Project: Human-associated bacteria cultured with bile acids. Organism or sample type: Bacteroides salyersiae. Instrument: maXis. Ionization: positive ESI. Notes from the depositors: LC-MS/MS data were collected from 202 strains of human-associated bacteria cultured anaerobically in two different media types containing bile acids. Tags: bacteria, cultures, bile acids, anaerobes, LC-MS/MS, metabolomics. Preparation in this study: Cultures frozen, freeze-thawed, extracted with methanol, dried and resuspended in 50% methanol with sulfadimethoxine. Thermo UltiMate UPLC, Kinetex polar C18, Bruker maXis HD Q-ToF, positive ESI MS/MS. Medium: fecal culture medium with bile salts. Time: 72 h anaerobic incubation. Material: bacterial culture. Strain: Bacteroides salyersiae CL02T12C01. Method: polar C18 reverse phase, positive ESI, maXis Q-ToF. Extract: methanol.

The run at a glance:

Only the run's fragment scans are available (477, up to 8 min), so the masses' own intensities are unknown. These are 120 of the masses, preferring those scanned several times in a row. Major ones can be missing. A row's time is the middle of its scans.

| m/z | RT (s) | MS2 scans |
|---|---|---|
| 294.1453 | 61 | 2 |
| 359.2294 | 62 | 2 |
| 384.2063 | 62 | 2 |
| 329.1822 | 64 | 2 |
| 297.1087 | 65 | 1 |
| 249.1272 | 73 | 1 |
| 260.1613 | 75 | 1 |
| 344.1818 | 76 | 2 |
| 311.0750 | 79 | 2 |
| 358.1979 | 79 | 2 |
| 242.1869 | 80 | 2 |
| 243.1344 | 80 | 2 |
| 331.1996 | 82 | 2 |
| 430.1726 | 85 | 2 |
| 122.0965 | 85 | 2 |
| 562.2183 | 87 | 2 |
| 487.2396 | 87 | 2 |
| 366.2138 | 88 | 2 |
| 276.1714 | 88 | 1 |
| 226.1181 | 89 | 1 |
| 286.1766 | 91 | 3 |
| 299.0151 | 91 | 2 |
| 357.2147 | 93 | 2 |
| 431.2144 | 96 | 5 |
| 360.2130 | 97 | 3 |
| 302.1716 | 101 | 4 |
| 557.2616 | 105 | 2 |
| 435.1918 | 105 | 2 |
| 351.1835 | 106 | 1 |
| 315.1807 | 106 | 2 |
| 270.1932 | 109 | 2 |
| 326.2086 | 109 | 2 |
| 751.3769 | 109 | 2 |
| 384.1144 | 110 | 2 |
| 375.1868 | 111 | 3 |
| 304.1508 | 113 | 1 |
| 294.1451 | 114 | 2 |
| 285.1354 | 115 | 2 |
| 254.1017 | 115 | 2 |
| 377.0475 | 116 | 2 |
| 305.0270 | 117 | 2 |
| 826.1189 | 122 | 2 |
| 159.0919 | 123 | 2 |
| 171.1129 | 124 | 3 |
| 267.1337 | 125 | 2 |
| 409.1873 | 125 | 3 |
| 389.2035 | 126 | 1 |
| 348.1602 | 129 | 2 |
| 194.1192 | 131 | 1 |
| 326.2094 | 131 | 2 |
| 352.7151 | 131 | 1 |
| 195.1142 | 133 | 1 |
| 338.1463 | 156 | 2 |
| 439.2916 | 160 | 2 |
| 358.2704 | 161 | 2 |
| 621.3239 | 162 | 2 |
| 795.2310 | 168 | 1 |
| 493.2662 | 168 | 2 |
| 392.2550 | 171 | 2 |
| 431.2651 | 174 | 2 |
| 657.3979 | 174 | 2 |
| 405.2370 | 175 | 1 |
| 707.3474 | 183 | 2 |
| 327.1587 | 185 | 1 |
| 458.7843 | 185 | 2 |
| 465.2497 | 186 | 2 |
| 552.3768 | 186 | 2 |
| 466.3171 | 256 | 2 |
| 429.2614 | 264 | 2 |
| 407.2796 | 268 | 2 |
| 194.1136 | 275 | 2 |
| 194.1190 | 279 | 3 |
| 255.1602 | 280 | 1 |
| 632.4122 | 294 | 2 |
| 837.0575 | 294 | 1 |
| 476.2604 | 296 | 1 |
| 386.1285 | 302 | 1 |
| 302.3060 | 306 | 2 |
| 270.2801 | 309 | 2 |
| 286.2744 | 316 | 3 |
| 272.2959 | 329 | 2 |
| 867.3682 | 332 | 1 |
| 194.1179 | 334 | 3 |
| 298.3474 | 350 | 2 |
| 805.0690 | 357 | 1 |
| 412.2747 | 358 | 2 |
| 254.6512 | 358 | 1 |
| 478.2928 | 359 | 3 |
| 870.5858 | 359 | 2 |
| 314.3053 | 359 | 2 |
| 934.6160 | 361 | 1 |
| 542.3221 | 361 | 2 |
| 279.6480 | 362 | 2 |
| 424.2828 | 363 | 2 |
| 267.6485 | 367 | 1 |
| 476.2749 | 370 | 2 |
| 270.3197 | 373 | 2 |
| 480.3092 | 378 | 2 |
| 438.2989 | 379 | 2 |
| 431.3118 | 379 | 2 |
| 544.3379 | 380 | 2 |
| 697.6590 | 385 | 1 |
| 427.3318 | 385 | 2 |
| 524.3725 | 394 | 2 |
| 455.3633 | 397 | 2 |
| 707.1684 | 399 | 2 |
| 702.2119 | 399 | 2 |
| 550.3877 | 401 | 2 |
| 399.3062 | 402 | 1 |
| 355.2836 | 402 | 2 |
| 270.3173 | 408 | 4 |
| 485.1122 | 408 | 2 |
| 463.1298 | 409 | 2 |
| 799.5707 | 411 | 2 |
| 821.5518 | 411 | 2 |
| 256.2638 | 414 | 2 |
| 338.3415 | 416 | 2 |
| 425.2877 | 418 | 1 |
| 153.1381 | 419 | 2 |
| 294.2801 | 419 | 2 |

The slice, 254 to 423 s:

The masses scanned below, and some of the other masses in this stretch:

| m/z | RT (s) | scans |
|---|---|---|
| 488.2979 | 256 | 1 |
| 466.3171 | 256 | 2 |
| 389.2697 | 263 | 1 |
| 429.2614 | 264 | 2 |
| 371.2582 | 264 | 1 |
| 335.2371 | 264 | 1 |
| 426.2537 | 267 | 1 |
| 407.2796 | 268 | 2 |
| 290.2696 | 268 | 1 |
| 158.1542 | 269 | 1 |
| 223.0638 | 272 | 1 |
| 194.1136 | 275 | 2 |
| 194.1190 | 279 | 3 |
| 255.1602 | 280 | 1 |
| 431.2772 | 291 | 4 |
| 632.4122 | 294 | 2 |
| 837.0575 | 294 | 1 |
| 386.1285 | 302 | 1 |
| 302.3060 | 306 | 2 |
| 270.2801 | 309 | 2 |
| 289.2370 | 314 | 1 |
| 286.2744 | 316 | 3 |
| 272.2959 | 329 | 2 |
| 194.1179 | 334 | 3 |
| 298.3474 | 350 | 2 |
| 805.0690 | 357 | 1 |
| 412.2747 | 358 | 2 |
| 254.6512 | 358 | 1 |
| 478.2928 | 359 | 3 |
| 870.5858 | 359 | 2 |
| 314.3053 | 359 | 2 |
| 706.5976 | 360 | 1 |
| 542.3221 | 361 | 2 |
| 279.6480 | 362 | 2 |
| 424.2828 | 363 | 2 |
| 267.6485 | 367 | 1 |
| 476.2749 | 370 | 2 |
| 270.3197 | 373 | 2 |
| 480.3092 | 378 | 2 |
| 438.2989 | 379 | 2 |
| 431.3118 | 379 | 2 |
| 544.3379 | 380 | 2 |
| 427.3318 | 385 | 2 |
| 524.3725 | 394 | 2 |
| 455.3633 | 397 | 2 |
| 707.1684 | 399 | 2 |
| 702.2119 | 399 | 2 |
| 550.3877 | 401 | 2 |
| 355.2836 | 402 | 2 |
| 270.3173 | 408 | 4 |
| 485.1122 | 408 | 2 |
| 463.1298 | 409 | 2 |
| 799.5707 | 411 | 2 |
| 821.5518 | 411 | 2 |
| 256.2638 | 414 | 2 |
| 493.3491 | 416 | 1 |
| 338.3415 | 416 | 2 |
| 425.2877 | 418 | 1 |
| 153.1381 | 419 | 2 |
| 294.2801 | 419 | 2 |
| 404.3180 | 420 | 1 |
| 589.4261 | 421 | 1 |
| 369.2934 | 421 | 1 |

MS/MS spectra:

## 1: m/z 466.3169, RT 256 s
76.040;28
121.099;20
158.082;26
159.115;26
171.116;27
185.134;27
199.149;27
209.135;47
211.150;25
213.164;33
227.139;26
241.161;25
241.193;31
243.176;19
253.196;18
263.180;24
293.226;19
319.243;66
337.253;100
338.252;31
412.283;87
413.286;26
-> Likely glycocholic acid, CC(CCC(=O)NCC(=O)O)C1CCC2C3C(O)CC4CC(O)CCC4(C)C3CC(O)C12C or a close isomer (C26H43NO6, [M+H]+). Estimated probability 0.83. Class: Steroids and steroid derivatives. A better scan would help confirm this.
Fragment ions: 76.040: C2H6NO2+ | 171.116: C13H15+ | 213.164: C16H21+ | 241.193: C18H25+ | 253.196: C19H25+ | 319.243: C24H31+ | 337.253: C24H33O+ | 338.252: C16H36NO6+ | 412.283: C26H38NO3+
Chance of each structure for C26H43NO6 [M+H]+: 0.10 glycocholic acid, CC(CCC(=O)NCC(=O)O)C1CCC2C3C(O)CC4CC(O)CCC4(C)C3CC(O)C12C | 0.07 CC(CCC(=O)NCC(=O)O)C1CCC2C3(O)CCC4CC(O)CCC4(C)C3CC(O)C12C | 0.06 CC(CCC(=O)NCC(=O)O)C1CCC2C3CC(O)C4C(O)CCCC4(C)C3CC(O)C12C | 0.05 glycohyocholic acid, CC(CCC(=O)NCC(=O)O)C1CCC2C3C(O)C(O)C4CC(O)CCC4(C)C3CCC12C | 0.03 CC(CCC(=O)NCC(=O)O)C1CCC2C3CC(O)C4CC(O)CCC4(C)C3CC(O)C12C | 0.69 not listed

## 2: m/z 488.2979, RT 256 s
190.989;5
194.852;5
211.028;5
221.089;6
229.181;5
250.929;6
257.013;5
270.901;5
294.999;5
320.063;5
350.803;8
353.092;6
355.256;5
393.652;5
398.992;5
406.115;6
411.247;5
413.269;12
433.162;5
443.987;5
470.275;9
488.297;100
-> Elutes with scan 1, and together they fit one molecule, C26H43NO6, as [M+H]+ there and [M+Na]+ here. So this ion is probably C26H43NNaO6+.

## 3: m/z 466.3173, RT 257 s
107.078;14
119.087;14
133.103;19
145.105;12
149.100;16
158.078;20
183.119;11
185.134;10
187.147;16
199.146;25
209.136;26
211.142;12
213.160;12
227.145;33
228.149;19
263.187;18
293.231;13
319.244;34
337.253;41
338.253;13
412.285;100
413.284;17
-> Composition C26H44NO6+; not identified further.

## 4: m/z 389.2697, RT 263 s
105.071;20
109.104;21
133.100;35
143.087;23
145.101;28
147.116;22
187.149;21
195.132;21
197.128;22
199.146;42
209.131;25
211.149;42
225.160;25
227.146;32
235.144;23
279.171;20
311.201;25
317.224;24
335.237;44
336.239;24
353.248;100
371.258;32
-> Composition C24H37O4+; not identified further.

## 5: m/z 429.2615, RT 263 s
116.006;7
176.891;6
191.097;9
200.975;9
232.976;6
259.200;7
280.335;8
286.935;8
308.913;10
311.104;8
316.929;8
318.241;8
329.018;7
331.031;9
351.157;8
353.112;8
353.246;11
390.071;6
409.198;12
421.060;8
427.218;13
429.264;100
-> Composition C24H38NaO5+; not identified further. A better scan would help confirm this.

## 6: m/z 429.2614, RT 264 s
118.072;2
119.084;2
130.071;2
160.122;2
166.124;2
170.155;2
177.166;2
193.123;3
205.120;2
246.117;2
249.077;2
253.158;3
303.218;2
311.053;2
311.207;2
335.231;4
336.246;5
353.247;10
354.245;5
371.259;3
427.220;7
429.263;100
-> Composition C24H38NaO5+; not identified further. A better scan would help confirm this.

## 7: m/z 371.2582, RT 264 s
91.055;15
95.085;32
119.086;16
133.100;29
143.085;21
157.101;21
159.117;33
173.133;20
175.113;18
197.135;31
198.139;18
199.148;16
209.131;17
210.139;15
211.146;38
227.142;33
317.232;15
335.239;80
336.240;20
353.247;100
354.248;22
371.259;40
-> C24H35O3+; most likely C24H38O5 as [M+H-2H2O]+. No structure assigned. Estimated probability 0.73. Class: Steroids and steroid derivatives.
Fragment ions: 91.055: C7H7+ | 95.085: C7H11+ | 119.086: C9H11+ | 143.085: C11H11+ | 157.101: C12H13+ | 159.117: C12H15+ | 173.133: C13H17+ | 198.139: C15H18+• | 199.148: C15H19+ | 227.142: C16H19O+ | 335.239: C24H31O+ | 353.247: C24H33O2+ | 371.259: C24H35O3+ (precursor)
Chance of each structure for C24H38O5 [M+H-2H2O]+: 0.12 CC(CCC(=O)O)C1CCC2C3C(=CC(O)C12C)C1(C)CCC(O)CC1CC3O | 0.10 CC(CCC(=O)O)C1CCC2C3C(=O)C(O)C4CC(O)CCC4(C)C3CCC12C | 0.03 CC(CCC(=O)O)C1CCC2C3C(O)C=C4CC(O)CCC4(C)C3C(O)CC12C | 0.75 not listed

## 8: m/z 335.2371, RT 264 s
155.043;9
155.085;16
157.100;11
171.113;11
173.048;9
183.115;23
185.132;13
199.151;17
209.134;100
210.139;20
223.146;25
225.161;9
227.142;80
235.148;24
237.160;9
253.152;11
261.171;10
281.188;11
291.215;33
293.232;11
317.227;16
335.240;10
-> Ion formula probably C24H31O+. A better scan would help confirm this. Estimated probability 0.78.
Fragment ions: 155.085: C12H11+ | 157.100: C12H13+ | 185.132: C14H17+ | 209.134: C16H17+ | 227.142: C16H19O+ | 235.148: C18H19+ | 317.227: C24H29+ | 335.240: C24H31O+ (precursor)

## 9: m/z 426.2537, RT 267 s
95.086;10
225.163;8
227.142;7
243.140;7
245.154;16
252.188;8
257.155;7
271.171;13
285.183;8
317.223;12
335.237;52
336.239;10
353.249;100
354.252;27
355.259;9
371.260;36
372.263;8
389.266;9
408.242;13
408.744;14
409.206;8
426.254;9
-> Precursor loses H2O to 408.242. Low-mass fragments fit 95.086 C7H11+.

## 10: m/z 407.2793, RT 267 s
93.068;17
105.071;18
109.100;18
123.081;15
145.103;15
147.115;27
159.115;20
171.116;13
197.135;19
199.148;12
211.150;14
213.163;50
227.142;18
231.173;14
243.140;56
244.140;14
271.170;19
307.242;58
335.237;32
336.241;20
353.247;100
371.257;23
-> Comes out with scan 7, and the two masses fit one molecule, C24H38O5, as [M+H-2H2O]+ there and [M+H]+ here. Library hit: 3-alpha-7-beta-12-keto; C24H38O5; [M+H]+; CC(CCC(=O)O)C1CCC2C3C(O)CC4CC(O)CCC4(C)C3CC(=O)C12C. Compound class: Lipids and lipid-like molecules > Steroids and steroid derivatives.
Fragment ions: 105.071: C8H9+ | 123.081: C8H11O+ | 171.116: C13H15+ | 199.148: C15H19+ | 213.163: C16H21+ | 307.242: C23H31+ | 335.237: C24H31O+ | 353.247: C24H33O2+ | 371.257: C24H35O3+

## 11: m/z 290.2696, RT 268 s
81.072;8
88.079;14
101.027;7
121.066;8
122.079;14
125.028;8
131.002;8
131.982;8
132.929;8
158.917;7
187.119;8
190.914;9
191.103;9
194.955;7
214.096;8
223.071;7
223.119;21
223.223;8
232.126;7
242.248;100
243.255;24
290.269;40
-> Ion formula probably C16H36NO3+. Estimated probability 0.84.
Fragment ions: 242.248: C15H32NO+ | 290.269: C16H36NO3+ (precursor)

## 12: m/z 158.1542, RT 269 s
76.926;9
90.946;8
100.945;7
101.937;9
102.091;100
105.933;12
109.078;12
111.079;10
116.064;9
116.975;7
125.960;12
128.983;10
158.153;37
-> C9H20NO+; most likely C9H19NO as [M+H]+. No structure assigned. Estimated probability 0.82.
Fragment ions: 102.091: C5H12NO+ | 158.153: C9H20NO+ (precursor)

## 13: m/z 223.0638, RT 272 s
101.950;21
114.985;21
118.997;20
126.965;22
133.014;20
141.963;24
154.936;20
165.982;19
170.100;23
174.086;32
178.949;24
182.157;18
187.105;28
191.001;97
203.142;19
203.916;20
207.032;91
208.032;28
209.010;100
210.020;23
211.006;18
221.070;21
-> Ion formula probably C9H19S3+. A better scan would help confirm this. Some main peaks are unassigned, so the spectrum may be mixed.

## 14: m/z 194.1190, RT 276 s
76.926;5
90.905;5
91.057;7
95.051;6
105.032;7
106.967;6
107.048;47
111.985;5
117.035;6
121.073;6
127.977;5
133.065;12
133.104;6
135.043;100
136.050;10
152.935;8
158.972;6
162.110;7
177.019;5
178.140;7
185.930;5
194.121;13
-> Composition C11H16NO2+; not identified further. A better scan would help confirm this. Estimated probability 0.95.
Fragment ions: 133.065: C9H9O+ | 135.043: C8H7O2+
Chance of each structure: 0.11 (4-carboxyphenyl)methyl-trimethylazanium, C[N+](C)(C)Cc1ccc(C(=O)O)cc1 as [M]+ | 0.03 2-phenyl-2-(trimethylazaniumyl)acetate, C[N+](C)(C)C(C(=O)[O-])c1ccccc1 as [M+H]+ | 0.03 C[N+](C)(C)CC(=O)c1ccc(O)cc1 as [M]+ (in silico) | 0.83 not listed

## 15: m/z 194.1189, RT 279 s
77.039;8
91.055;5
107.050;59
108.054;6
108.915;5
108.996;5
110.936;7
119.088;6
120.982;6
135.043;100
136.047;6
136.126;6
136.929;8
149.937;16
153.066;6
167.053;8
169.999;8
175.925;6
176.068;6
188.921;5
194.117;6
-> Composition C11H16NO2+; not identified further. A better scan would help confirm this.

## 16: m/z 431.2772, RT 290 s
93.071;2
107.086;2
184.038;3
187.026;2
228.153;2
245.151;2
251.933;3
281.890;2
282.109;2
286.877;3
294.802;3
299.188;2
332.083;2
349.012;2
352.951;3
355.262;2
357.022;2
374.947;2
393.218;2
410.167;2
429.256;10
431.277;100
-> Composition C24H40NaO5+; not identified further. A better scan would help confirm this.

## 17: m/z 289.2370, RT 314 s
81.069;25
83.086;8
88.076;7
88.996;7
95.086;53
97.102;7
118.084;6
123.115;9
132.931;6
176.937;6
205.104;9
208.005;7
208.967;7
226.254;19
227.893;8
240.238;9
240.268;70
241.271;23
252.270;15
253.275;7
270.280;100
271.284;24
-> Ion formula probably C16H33O4+. Some main peaks are unassigned, so the spectrum may be mixed.

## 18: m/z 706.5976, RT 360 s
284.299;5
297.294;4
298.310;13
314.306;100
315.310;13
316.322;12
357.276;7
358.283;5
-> Ion formula probably C43H80NO6+. Estimated probability 0.76.
Fragment ions: 298.310: C19H40NO+ | 314.306: C19H40NO2+ | 316.322: C19H42NO2+

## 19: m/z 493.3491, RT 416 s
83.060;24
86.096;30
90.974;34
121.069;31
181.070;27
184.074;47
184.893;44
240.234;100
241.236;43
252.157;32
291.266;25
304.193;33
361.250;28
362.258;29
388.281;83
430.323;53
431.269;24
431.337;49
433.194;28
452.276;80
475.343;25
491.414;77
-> Low-mass fragments fit 86.096 C5H12N+, 83.060 C4H7N2+.

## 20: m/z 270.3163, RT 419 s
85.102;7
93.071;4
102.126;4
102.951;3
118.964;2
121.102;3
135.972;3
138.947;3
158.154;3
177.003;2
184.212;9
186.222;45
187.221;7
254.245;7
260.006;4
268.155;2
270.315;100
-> Composition C18H40N+; not identified further. Estimated probability 0.98. Class: Organonitrogen compounds. A better scan would help confirm this.
Fragment ions: 85.102: C6H13+ | 186.222: C12H28N+ | 270.315: C18H40N+ (precursor)

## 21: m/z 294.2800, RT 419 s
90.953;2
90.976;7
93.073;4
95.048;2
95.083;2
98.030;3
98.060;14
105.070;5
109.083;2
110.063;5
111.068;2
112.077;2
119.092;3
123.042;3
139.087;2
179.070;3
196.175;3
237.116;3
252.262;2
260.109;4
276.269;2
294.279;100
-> Composition C19H36NO+; not identified further.

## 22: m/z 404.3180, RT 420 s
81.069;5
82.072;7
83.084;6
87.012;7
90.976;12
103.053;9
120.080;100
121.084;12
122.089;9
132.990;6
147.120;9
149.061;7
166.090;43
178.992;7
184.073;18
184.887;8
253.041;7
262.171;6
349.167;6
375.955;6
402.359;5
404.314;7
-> Ion formula probably C25H42NO3+.

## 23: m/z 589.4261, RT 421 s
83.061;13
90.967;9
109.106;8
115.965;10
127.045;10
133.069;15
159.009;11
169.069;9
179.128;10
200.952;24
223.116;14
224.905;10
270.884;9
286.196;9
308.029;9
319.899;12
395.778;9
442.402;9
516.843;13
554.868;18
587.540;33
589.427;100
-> Low-mass fragments fit 83.061 C4H7N2+.

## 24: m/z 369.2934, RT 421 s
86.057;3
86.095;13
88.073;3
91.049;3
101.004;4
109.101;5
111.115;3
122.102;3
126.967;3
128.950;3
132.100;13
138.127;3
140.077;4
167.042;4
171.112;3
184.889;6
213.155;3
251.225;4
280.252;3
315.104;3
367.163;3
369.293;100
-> Low-mass fragments fit 138.127 C9H16N+, 109.101 C8H13+.

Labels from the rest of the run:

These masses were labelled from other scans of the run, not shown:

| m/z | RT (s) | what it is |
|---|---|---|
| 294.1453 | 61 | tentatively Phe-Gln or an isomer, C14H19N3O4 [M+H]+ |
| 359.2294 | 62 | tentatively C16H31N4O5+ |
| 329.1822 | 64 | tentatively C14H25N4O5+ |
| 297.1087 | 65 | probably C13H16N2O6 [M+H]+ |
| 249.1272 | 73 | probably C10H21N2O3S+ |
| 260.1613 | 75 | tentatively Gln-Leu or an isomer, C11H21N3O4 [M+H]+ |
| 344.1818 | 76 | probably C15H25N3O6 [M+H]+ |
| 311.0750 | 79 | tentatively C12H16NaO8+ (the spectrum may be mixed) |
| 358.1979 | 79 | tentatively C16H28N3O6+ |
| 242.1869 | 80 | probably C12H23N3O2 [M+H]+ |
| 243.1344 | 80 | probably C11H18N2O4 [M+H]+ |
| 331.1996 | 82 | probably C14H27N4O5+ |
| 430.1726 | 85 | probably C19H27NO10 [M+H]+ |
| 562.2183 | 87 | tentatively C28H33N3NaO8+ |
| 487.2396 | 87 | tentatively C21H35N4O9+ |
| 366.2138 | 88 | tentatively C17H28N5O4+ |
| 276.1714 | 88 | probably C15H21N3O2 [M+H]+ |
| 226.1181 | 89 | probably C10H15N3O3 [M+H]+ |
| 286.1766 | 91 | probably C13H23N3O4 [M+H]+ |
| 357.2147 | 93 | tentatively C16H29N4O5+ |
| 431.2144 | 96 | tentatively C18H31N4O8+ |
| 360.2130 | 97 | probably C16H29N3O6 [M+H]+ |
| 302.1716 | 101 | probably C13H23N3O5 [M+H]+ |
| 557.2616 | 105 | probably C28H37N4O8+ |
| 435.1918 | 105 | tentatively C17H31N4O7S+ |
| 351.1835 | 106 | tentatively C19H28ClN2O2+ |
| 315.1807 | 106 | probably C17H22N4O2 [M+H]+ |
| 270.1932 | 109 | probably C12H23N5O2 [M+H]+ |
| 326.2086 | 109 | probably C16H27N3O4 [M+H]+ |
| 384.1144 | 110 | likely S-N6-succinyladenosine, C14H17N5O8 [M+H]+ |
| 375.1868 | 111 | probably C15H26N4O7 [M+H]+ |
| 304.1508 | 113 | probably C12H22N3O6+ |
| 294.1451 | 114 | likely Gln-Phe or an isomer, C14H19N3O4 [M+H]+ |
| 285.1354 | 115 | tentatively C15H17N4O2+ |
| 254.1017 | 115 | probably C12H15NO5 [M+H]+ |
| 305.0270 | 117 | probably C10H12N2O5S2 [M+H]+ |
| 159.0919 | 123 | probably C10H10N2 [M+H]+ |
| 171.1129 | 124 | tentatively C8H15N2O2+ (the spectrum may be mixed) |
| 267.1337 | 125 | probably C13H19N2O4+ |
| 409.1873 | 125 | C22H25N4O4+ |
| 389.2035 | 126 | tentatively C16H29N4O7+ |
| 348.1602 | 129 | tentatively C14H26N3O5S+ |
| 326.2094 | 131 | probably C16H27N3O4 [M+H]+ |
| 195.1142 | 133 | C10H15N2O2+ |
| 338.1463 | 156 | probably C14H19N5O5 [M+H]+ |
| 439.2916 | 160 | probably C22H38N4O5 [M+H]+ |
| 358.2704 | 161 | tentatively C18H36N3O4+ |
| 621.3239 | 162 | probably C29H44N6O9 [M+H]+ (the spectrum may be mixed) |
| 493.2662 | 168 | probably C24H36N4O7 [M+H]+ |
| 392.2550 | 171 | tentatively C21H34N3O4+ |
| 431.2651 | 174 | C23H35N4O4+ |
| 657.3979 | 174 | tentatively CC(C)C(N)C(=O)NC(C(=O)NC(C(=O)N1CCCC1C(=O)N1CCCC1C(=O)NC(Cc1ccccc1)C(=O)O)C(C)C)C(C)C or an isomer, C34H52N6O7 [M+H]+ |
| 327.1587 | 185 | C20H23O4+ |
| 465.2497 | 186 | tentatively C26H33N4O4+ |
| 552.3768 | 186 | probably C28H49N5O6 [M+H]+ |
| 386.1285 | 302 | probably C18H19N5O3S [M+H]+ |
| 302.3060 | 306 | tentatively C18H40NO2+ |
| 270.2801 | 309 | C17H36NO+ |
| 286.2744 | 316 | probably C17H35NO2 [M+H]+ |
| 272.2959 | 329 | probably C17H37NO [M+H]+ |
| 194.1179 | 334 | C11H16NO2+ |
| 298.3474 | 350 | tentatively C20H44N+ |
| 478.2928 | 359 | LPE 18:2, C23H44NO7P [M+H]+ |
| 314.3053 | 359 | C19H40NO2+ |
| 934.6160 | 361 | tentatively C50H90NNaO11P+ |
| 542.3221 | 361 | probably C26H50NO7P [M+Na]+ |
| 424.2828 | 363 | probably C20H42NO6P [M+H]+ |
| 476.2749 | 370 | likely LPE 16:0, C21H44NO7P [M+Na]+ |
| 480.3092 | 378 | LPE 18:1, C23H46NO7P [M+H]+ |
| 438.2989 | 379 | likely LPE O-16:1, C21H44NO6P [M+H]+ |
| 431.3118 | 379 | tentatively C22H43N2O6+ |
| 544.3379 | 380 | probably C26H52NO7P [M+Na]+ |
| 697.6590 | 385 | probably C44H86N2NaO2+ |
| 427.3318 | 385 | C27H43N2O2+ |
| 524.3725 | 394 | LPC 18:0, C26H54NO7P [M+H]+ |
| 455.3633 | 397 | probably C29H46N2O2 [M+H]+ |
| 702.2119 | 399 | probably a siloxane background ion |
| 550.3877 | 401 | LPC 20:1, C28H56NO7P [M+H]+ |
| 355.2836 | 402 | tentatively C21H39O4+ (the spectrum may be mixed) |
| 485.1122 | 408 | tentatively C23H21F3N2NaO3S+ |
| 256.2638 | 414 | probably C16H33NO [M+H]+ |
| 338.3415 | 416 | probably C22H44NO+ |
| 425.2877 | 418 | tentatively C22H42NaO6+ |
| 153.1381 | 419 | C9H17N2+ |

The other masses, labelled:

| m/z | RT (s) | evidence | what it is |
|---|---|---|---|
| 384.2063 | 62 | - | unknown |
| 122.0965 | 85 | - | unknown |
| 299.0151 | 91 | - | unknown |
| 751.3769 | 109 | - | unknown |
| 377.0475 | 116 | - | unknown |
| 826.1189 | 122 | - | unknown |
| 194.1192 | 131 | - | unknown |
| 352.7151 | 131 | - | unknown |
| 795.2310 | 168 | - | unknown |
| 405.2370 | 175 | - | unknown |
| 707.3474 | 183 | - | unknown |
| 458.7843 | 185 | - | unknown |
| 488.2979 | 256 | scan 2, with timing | probably [M+Na]+ of the molecule that gives 466.3171 (likely glycocholic acid or an isomer) |
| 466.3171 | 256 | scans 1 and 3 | likely glycocholic acid or an isomer, C26H43NO6 [M+H]+ |
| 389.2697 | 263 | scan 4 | probably C24H37O4+ |
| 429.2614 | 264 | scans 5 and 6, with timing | probably [M+Na]+ of the molecule that gives 407.2796 (putatively 3-alpha-7-beta-12-keto) |
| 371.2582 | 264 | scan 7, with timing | probably [M+H-2H2O]+ of the molecule that gives 407.2796 (putatively 3-alpha-7-beta-12-keto) |
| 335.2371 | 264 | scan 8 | tentatively C24H31O+ |
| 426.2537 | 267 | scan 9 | unknown |
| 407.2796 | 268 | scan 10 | putatively 3-alpha-7-beta-12-keto, C24H38O5 [M+H]+ |
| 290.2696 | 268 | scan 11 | tentatively C16H36NO3+ |
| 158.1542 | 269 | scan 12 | probably C9H19NO [M+H]+ |
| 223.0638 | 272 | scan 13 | tentatively C9H19S3+ (the spectrum may be mixed) |
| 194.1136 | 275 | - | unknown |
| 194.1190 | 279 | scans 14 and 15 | probably C11H16NO2+ |
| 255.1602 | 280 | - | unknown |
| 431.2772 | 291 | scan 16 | probably C24H40NaO5+ |
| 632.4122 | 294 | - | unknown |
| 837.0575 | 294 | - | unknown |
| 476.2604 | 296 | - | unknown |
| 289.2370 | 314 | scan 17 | tentatively C16H33O4+ (the spectrum may be mixed) |
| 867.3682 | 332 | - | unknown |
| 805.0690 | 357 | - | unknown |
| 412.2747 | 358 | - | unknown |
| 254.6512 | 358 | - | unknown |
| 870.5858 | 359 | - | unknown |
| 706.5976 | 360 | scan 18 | tentatively C43H80NO6+ |
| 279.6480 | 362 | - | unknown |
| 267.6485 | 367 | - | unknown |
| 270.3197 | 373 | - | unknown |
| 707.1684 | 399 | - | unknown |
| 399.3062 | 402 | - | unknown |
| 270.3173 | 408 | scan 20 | probably C18H40N+ |
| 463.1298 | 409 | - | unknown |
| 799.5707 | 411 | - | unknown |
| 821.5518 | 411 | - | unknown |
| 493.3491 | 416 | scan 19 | unknown |
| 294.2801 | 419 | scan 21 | probably C19H36NO+ |
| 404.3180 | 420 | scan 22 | tentatively C25H42NO3+ |
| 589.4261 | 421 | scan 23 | unknown |
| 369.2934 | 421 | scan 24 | unknown |

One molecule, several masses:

- At 256 s, 2 masses probably come from one molecule, likely glycocholic acid or an isomer (C26H43NO6): 466.3171 [M+H]+ and 488.2979 [M+Na]+.
- At 268 s, 3 masses probably come from one molecule, putatively 3-alpha-7-beta-12-keto (C24H38O5): 407.2796 [M+H]+, 429.2614 [M+Na]+ and 371.2582 [M+H-2H2O]+.